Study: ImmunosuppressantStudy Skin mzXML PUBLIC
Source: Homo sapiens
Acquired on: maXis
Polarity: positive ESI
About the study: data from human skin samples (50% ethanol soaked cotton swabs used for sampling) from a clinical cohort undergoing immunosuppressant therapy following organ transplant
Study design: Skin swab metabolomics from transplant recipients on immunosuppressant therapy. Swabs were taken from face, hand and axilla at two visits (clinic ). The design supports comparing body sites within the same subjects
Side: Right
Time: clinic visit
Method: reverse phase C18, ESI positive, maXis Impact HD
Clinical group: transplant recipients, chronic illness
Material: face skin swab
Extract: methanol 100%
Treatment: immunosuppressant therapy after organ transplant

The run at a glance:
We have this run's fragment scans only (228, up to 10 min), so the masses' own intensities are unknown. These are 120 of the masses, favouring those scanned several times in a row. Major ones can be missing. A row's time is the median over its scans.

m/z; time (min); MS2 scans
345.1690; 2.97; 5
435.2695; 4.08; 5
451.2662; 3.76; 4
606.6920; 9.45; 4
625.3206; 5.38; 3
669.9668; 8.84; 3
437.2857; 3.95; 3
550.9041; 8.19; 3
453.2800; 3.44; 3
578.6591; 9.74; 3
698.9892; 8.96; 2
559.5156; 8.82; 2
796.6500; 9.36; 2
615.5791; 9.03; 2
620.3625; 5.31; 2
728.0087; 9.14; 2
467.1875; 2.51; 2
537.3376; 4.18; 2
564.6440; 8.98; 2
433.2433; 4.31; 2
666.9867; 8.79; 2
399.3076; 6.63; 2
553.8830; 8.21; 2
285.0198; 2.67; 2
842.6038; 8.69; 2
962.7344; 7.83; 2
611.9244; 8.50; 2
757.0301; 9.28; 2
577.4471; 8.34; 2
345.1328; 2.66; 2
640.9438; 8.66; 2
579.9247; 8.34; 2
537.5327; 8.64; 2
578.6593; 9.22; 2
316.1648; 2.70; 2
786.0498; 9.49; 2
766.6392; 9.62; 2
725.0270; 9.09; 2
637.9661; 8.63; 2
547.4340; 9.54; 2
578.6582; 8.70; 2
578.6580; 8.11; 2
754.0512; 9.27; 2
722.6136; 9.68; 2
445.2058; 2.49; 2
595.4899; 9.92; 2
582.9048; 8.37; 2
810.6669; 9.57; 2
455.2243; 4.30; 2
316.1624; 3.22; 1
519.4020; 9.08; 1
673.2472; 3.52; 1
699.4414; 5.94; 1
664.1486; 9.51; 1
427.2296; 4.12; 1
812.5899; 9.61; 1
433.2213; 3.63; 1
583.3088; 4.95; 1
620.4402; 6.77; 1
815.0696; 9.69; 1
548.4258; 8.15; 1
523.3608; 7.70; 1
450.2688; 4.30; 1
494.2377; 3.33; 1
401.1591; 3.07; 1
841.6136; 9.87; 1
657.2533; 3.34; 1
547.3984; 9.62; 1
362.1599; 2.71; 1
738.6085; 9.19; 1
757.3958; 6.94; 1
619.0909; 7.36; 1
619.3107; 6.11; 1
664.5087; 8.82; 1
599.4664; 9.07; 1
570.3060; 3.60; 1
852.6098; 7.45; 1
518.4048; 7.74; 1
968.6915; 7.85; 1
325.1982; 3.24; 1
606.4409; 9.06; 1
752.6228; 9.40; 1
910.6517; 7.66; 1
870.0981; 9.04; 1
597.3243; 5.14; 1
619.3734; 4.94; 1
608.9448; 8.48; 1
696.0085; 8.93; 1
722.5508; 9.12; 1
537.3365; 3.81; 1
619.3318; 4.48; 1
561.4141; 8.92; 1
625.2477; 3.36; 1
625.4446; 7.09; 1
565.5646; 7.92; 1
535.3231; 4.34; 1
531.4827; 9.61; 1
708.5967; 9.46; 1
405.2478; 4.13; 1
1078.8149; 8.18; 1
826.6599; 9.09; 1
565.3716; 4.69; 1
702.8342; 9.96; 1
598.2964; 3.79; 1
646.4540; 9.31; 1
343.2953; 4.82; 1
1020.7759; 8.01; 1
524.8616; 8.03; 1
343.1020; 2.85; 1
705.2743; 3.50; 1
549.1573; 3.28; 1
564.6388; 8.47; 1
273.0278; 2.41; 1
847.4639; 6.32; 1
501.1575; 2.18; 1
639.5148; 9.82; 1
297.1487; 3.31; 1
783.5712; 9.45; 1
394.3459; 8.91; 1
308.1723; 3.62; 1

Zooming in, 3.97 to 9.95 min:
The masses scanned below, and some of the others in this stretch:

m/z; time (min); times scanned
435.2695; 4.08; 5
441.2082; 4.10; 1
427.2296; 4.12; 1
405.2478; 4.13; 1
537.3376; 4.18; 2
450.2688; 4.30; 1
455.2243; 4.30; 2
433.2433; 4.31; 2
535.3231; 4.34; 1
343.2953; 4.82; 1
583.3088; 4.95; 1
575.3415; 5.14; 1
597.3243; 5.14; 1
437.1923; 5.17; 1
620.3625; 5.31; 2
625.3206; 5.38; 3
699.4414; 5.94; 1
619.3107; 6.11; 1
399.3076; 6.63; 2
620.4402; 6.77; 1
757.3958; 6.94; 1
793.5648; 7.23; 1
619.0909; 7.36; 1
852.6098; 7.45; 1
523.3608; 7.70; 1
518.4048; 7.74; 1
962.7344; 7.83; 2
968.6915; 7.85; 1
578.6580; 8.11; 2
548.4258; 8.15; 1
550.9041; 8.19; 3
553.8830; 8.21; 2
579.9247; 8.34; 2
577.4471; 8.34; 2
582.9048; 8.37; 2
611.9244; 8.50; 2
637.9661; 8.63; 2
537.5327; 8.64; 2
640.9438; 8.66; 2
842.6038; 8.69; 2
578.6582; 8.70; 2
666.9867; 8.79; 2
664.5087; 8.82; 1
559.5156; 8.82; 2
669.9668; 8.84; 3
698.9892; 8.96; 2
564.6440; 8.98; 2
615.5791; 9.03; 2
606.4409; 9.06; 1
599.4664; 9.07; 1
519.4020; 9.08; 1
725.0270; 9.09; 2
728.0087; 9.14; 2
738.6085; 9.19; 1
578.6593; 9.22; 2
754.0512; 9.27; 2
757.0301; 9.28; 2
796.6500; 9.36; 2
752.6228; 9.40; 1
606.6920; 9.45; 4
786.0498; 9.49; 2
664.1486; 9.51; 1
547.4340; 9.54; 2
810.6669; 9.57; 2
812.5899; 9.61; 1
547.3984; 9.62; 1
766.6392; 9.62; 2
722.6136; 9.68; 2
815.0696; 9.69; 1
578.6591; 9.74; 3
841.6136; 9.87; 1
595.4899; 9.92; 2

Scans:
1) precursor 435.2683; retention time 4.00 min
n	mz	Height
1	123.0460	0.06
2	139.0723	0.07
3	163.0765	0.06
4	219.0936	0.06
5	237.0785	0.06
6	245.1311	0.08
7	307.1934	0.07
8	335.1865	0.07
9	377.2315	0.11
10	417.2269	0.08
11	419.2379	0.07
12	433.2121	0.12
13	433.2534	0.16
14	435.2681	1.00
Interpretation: No formula scored well. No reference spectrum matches.

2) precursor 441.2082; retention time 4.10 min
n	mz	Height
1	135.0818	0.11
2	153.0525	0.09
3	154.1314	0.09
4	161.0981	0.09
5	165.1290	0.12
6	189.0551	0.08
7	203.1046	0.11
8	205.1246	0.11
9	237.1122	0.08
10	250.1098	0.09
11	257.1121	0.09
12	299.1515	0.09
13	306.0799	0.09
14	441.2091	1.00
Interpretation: Ion formula C20H34NaO9+; adduct and structure open. This ion alone may not settle the call.

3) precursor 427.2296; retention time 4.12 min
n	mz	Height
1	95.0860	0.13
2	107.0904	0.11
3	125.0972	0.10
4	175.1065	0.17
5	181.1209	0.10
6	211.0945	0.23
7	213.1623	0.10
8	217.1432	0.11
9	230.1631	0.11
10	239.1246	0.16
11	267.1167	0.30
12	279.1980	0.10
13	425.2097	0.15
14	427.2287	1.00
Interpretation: Tentative composition C20H36NaO8+. This ion alone may not settle the call.

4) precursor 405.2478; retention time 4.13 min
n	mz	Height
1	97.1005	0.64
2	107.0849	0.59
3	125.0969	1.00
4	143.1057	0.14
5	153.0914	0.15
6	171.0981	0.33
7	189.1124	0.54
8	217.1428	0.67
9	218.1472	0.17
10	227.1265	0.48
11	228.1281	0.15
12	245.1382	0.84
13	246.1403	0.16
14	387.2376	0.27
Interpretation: Likely formula C20H36O8 ([M+H]+, ion C20H37O8+).
Assigned peaks: m/z 387.2376 C20H35O7+ (loss of H2O); m/z 245.1382 C12H21O5+; m/z 227.1265 C12H19O4+; m/z 217.1428 C11H21O4+; m/z 189.1124 C9H17O4+; m/z 153.0914 C9H13O2+; m/z 143.1057 C8H15O2+; m/z 125.0969 C8H13O+; m/z 107.0849 C8H11+; m/z 97.1005 C7H13+

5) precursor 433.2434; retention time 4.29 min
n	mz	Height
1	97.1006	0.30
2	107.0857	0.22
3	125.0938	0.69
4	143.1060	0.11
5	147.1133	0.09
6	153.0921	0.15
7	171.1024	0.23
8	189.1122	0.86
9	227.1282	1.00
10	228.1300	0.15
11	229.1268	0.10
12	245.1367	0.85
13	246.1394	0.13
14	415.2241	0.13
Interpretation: Tentative composition C21H37O9+.
Assigned peaks: m/z 227.1282 C12H19O4+; m/z 189.1122 C9H17O4+; m/z 171.1024 C9H15O3+; m/z 153.0921 C9H13O2+; m/z 143.1060 C8H15O2+; m/z 107.0857 C8H11+; m/z 97.1006 C7H13+

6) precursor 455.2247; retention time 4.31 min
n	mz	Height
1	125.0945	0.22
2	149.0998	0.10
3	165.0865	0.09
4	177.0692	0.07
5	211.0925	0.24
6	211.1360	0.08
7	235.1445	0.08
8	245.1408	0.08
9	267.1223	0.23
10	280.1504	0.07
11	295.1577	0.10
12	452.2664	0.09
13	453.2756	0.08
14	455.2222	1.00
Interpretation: Tentative composition C21H36NaO9+. A better scan would help confirm this.

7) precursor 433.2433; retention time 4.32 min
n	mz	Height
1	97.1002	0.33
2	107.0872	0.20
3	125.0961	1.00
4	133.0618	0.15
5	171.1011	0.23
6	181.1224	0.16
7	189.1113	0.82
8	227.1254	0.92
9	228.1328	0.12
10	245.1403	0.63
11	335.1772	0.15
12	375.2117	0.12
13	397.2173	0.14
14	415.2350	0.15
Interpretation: Tentative composition C21H37O9+.

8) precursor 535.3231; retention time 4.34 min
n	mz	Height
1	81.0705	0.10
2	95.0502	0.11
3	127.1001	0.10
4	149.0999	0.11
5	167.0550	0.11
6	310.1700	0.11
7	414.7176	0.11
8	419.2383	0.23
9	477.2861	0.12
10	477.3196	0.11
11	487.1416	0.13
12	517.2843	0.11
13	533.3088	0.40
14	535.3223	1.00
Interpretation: Low-mass fragments fit 95.0502 C6H7O+, 81.0705 C6H9+. No formula scored well. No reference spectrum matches.

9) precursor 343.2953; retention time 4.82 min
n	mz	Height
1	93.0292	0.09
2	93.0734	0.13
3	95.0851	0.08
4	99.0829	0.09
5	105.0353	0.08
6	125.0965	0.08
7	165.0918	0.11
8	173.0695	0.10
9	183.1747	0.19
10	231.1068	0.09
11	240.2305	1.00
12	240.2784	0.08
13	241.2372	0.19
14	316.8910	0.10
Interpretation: Ion formula C19H39N2O3+; adduct and structure open.

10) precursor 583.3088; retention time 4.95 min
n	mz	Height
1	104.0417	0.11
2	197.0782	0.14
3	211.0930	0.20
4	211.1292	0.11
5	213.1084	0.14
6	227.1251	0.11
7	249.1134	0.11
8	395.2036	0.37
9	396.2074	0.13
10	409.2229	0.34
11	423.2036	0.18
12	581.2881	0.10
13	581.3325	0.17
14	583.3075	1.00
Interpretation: Ion formula C28H48NaO11+; adduct and structure open. A better scan would help confirm this.

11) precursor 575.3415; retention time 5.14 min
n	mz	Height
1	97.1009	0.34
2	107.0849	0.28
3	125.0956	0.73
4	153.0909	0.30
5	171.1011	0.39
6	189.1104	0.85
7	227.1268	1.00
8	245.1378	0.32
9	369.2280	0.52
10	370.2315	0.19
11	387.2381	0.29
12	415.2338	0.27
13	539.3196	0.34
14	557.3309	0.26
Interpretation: Tentative composition C29H51O11+.
Assigned peaks: m/z 557.3309 C29H49O10+ (loss of H2O); m/z 539.3196 C29H47O9+ (loss of 2 H2O); m/z 415.2338 C21H35O8+; m/z 387.2381 C20H35O7+; m/z 369.2280 C20H33O6+; m/z 245.1378 C12H21O5+; m/z 227.1268 C12H19O4+; m/z 171.1011 C9H15O3+; m/z 153.0909 C9H13O2+; m/z 125.0956 C8H13O+; m/z 107.0849 C8H11+; m/z 97.1009 C7H13+

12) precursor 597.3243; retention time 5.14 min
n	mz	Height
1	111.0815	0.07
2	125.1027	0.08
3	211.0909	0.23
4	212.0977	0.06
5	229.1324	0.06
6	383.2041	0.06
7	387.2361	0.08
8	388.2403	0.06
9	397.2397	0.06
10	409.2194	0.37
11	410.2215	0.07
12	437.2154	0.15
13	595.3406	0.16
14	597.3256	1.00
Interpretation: Ion formula C29H50NaO11+; adduct and structure open. A better scan would help confirm this.

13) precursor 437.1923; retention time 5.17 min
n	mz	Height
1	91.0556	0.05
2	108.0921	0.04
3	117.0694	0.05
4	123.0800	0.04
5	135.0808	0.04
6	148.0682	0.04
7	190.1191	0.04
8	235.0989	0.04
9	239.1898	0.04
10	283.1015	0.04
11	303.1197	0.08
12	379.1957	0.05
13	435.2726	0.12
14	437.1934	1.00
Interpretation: Tentative composition C24H30NaO6+. A better scan would help confirm this.

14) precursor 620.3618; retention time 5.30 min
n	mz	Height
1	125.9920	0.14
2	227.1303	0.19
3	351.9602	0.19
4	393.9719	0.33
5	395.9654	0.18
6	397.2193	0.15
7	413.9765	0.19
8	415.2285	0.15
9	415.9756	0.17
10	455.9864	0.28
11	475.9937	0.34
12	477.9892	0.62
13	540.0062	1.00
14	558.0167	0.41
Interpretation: Ion formula C30H54NO12+; adduct and structure open. A better scan would help confirm this. Some main peaks are unassigned, so the spectrum may be mixed.

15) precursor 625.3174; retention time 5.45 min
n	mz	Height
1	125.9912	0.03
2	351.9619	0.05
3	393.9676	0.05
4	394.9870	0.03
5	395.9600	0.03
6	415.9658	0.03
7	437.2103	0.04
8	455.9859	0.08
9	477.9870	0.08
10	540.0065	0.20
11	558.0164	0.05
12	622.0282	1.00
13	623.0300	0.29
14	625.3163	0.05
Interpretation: Tentative composition C30H50NaO12+. A better scan would help confirm this. Some main peaks are unassigned, so the spectrum may be mixed.

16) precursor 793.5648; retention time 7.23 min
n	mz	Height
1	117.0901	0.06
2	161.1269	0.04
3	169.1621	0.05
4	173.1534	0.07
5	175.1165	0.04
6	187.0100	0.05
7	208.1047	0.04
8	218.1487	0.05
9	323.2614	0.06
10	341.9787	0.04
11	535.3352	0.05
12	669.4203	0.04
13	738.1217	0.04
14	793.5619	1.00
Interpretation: Tentative composition C40H82NaO13+. This ion alone may not settle the call.

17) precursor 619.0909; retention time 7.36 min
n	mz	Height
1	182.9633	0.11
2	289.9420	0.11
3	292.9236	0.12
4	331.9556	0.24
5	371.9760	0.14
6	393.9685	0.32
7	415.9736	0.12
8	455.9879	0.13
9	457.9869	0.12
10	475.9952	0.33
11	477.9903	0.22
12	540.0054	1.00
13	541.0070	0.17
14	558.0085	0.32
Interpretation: No formula scored well. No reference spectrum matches.

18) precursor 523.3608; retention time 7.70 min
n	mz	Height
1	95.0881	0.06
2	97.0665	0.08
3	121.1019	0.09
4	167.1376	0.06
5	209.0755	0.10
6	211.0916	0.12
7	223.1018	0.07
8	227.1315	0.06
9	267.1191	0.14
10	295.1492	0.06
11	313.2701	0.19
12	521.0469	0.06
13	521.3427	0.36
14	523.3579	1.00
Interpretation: Tentative composition C28H52NaO7+. A better scan would help confirm this.

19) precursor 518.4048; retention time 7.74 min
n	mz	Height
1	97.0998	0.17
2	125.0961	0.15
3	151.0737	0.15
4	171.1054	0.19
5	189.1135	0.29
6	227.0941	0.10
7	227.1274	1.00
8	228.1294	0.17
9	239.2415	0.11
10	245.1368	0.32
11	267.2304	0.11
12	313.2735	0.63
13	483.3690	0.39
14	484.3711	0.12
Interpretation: Tentative composition C28H56NO7+.
Assigned peaks: m/z 483.3690 C28H51O6+ (loss of H2O + NH3); m/z 313.2735 C19H37O3+; m/z 267.2304 C17H31O2+; m/z 227.1274 C12H19O4+; m/z 189.1135 C9H17O4+; m/z 171.1054 C12H13N+•; m/z 125.0961 C8H13O+

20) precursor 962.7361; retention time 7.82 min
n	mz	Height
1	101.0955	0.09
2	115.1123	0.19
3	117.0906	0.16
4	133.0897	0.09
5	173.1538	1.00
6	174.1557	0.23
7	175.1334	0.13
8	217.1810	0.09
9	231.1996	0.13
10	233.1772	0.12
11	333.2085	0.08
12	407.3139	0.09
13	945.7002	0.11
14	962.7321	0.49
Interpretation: Low-mass fragments fit 115.1123 C7H15O+. No formula scored well. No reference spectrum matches.

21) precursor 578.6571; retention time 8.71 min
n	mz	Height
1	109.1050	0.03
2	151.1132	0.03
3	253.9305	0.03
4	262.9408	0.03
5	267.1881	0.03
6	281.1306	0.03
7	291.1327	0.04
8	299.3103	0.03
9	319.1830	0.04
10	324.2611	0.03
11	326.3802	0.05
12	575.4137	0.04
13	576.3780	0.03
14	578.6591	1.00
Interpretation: Tentative composition C40H84N+. A better scan would help confirm this.

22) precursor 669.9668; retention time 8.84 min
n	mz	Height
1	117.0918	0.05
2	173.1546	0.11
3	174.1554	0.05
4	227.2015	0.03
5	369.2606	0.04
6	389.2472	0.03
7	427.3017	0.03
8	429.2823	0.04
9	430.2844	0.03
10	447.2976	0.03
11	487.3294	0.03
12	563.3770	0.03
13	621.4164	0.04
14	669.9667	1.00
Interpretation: Low-mass fragments fit 173.1546 C10H21O2+, 117.0918 C6H13O2+. No formula scored well. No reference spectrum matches.

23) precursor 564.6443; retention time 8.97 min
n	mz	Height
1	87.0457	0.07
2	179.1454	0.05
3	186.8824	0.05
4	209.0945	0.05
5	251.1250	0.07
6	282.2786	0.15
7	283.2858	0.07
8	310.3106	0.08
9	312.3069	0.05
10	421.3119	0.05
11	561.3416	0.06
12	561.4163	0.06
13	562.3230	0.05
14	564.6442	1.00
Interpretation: Tentative composition C39H82N+.

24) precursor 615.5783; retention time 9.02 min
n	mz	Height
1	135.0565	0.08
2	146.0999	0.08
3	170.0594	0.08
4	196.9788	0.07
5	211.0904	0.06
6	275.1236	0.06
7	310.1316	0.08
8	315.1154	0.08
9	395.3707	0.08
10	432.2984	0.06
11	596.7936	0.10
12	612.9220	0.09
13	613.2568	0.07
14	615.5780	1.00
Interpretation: Tentative composition C38H76N2NaO2+. This ion alone may not settle the call.

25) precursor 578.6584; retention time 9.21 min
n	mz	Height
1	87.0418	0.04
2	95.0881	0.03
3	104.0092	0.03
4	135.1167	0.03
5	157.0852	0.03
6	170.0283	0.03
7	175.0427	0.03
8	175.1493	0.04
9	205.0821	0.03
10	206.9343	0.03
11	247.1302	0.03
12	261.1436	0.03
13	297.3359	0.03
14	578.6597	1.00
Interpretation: Tentative composition C40H84N+. A better scan would help confirm this.

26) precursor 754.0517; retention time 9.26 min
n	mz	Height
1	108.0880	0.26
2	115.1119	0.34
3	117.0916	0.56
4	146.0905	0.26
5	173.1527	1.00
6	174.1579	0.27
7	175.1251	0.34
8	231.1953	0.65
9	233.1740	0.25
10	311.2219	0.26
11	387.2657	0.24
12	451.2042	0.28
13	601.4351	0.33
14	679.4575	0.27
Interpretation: Low-mass fragments fit 117.0916 C6H13O2+. No formula scored well. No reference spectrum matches.

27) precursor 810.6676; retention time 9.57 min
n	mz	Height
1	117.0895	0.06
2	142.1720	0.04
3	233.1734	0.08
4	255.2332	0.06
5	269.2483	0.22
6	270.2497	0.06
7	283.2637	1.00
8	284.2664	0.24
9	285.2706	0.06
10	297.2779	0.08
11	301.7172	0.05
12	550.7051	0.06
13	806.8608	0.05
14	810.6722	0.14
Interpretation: Likely formula C44H88O11 ([M+NH4]+, ion C44H92NO11+). A better scan would help confirm this.
Assigned peaks: m/z 810.6722 precursor; m/z 297.2779 C19H37O2+; m/z 283.2637 C18H35O2+; m/z 269.2483 C17H33O2+; m/z 255.2332 C16H31O2+; m/z 233.1734 C12H25O4+
Candidates for C44H88O11 [M+NH4]+, with the chance of each: CCCCCCCCCCCCCC(=O)OCCOCCOCCOCCOCCOCCOCCOCCOCCOCCCCCCCCCCCC (in silico): 0.10; CCCCCCCCCCCCCCOCCOCCOCCOCCOCCOCCOCCOCCOCCOC(=O)CCCCCCCCCCC (in silico): 0.05; other: 0.85

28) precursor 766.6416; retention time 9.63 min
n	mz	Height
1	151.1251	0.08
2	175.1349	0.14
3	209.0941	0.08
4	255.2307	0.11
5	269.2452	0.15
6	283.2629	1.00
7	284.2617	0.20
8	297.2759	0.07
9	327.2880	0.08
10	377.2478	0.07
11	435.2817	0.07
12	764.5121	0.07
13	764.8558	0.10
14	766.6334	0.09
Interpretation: No formula scored well. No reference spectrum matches.

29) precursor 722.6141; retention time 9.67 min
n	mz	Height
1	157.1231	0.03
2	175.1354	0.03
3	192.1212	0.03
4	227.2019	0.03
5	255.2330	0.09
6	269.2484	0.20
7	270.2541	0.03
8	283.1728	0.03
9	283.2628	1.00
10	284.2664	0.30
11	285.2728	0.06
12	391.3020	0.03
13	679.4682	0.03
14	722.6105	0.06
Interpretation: Candidate ion formulas, none certain: C40H84NO9+ 0.20. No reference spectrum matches.

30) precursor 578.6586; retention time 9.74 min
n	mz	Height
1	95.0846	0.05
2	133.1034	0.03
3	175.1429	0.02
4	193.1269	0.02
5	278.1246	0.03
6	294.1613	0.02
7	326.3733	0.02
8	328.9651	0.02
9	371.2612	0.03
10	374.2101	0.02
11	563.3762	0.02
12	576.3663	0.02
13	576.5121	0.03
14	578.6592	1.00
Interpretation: Tentative composition C40H84N+.

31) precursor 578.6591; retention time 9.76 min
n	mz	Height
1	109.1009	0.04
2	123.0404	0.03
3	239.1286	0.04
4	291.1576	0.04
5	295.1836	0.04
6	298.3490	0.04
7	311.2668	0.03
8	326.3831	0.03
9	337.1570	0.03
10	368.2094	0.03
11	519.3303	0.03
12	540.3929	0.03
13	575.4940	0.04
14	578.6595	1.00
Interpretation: Tentative composition C40H84N+.

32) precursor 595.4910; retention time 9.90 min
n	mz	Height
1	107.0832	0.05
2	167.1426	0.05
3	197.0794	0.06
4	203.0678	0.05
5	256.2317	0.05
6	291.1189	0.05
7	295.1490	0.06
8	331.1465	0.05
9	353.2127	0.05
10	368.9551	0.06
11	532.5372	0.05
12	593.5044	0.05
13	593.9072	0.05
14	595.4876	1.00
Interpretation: Tentative composition C34H68NaO6+. This ion alone may not settle the call.

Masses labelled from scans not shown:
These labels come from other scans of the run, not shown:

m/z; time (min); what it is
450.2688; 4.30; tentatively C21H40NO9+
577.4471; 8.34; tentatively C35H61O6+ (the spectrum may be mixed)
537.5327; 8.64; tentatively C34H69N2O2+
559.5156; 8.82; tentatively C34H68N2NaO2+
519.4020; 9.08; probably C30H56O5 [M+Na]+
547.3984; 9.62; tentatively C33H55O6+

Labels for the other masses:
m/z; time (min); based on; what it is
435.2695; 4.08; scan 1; no label
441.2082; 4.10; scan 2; probably C20H34NaO9+
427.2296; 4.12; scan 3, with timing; probably [M+Na]+ of the molecule that gives 405.2478 (C20H36O8)
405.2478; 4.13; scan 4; probably C20H36O8 [M+H]+
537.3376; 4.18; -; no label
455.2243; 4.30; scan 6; tentatively C21H36NaO9+
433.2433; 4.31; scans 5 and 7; tentatively C21H37O9+
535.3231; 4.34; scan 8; no label
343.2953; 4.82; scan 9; probably C19H39N2O3+
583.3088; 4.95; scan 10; probably C28H48NaO11+
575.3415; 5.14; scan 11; tentatively C29H51O11+
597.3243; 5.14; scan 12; probably C29H50NaO11+
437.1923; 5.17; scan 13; tentatively C24H30NaO6+
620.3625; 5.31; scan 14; probably C30H54NO12+ (the spectrum may be mixed)
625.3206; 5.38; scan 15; tentatively C30H50NaO12+ (the spectrum may be mixed)
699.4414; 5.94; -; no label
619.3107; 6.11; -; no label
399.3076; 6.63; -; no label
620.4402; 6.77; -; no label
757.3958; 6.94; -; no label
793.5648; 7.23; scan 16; tentatively C40H82NaO13+
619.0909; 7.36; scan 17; no label
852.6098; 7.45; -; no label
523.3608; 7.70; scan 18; tentatively C28H52NaO7+
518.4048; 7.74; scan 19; tentatively C28H56NO7+
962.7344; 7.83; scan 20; no label
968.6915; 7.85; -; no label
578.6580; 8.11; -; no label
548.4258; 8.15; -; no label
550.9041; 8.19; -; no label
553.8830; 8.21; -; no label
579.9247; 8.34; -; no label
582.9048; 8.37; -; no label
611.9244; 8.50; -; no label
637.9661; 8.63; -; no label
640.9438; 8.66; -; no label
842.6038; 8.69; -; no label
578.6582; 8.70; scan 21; tentatively C40H84N+
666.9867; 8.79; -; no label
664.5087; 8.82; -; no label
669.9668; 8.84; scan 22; no label
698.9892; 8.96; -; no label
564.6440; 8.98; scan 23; tentatively C39H82N+
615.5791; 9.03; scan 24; tentatively C38H76N2NaO2+
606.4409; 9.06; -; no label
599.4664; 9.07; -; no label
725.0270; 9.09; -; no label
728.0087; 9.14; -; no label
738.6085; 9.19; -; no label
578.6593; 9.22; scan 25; tentatively C40H84N+
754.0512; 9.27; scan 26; no label
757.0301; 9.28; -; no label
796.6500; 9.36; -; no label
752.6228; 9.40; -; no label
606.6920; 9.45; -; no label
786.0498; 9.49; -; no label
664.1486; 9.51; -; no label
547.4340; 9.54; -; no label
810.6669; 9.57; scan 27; probably C44H88O11 [M+NH4]+
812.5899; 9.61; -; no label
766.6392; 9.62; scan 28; no label
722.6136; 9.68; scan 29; no label
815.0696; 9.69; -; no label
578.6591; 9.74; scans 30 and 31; tentatively C40H84N+
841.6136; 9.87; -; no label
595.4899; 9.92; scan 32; tentatively C34H68NaO6+

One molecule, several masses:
- At 4.13 min, 2 masses probably come from one molecule, C20H36O8: 405.2478 [M+H]+ and 427.2296 [M+Na]+.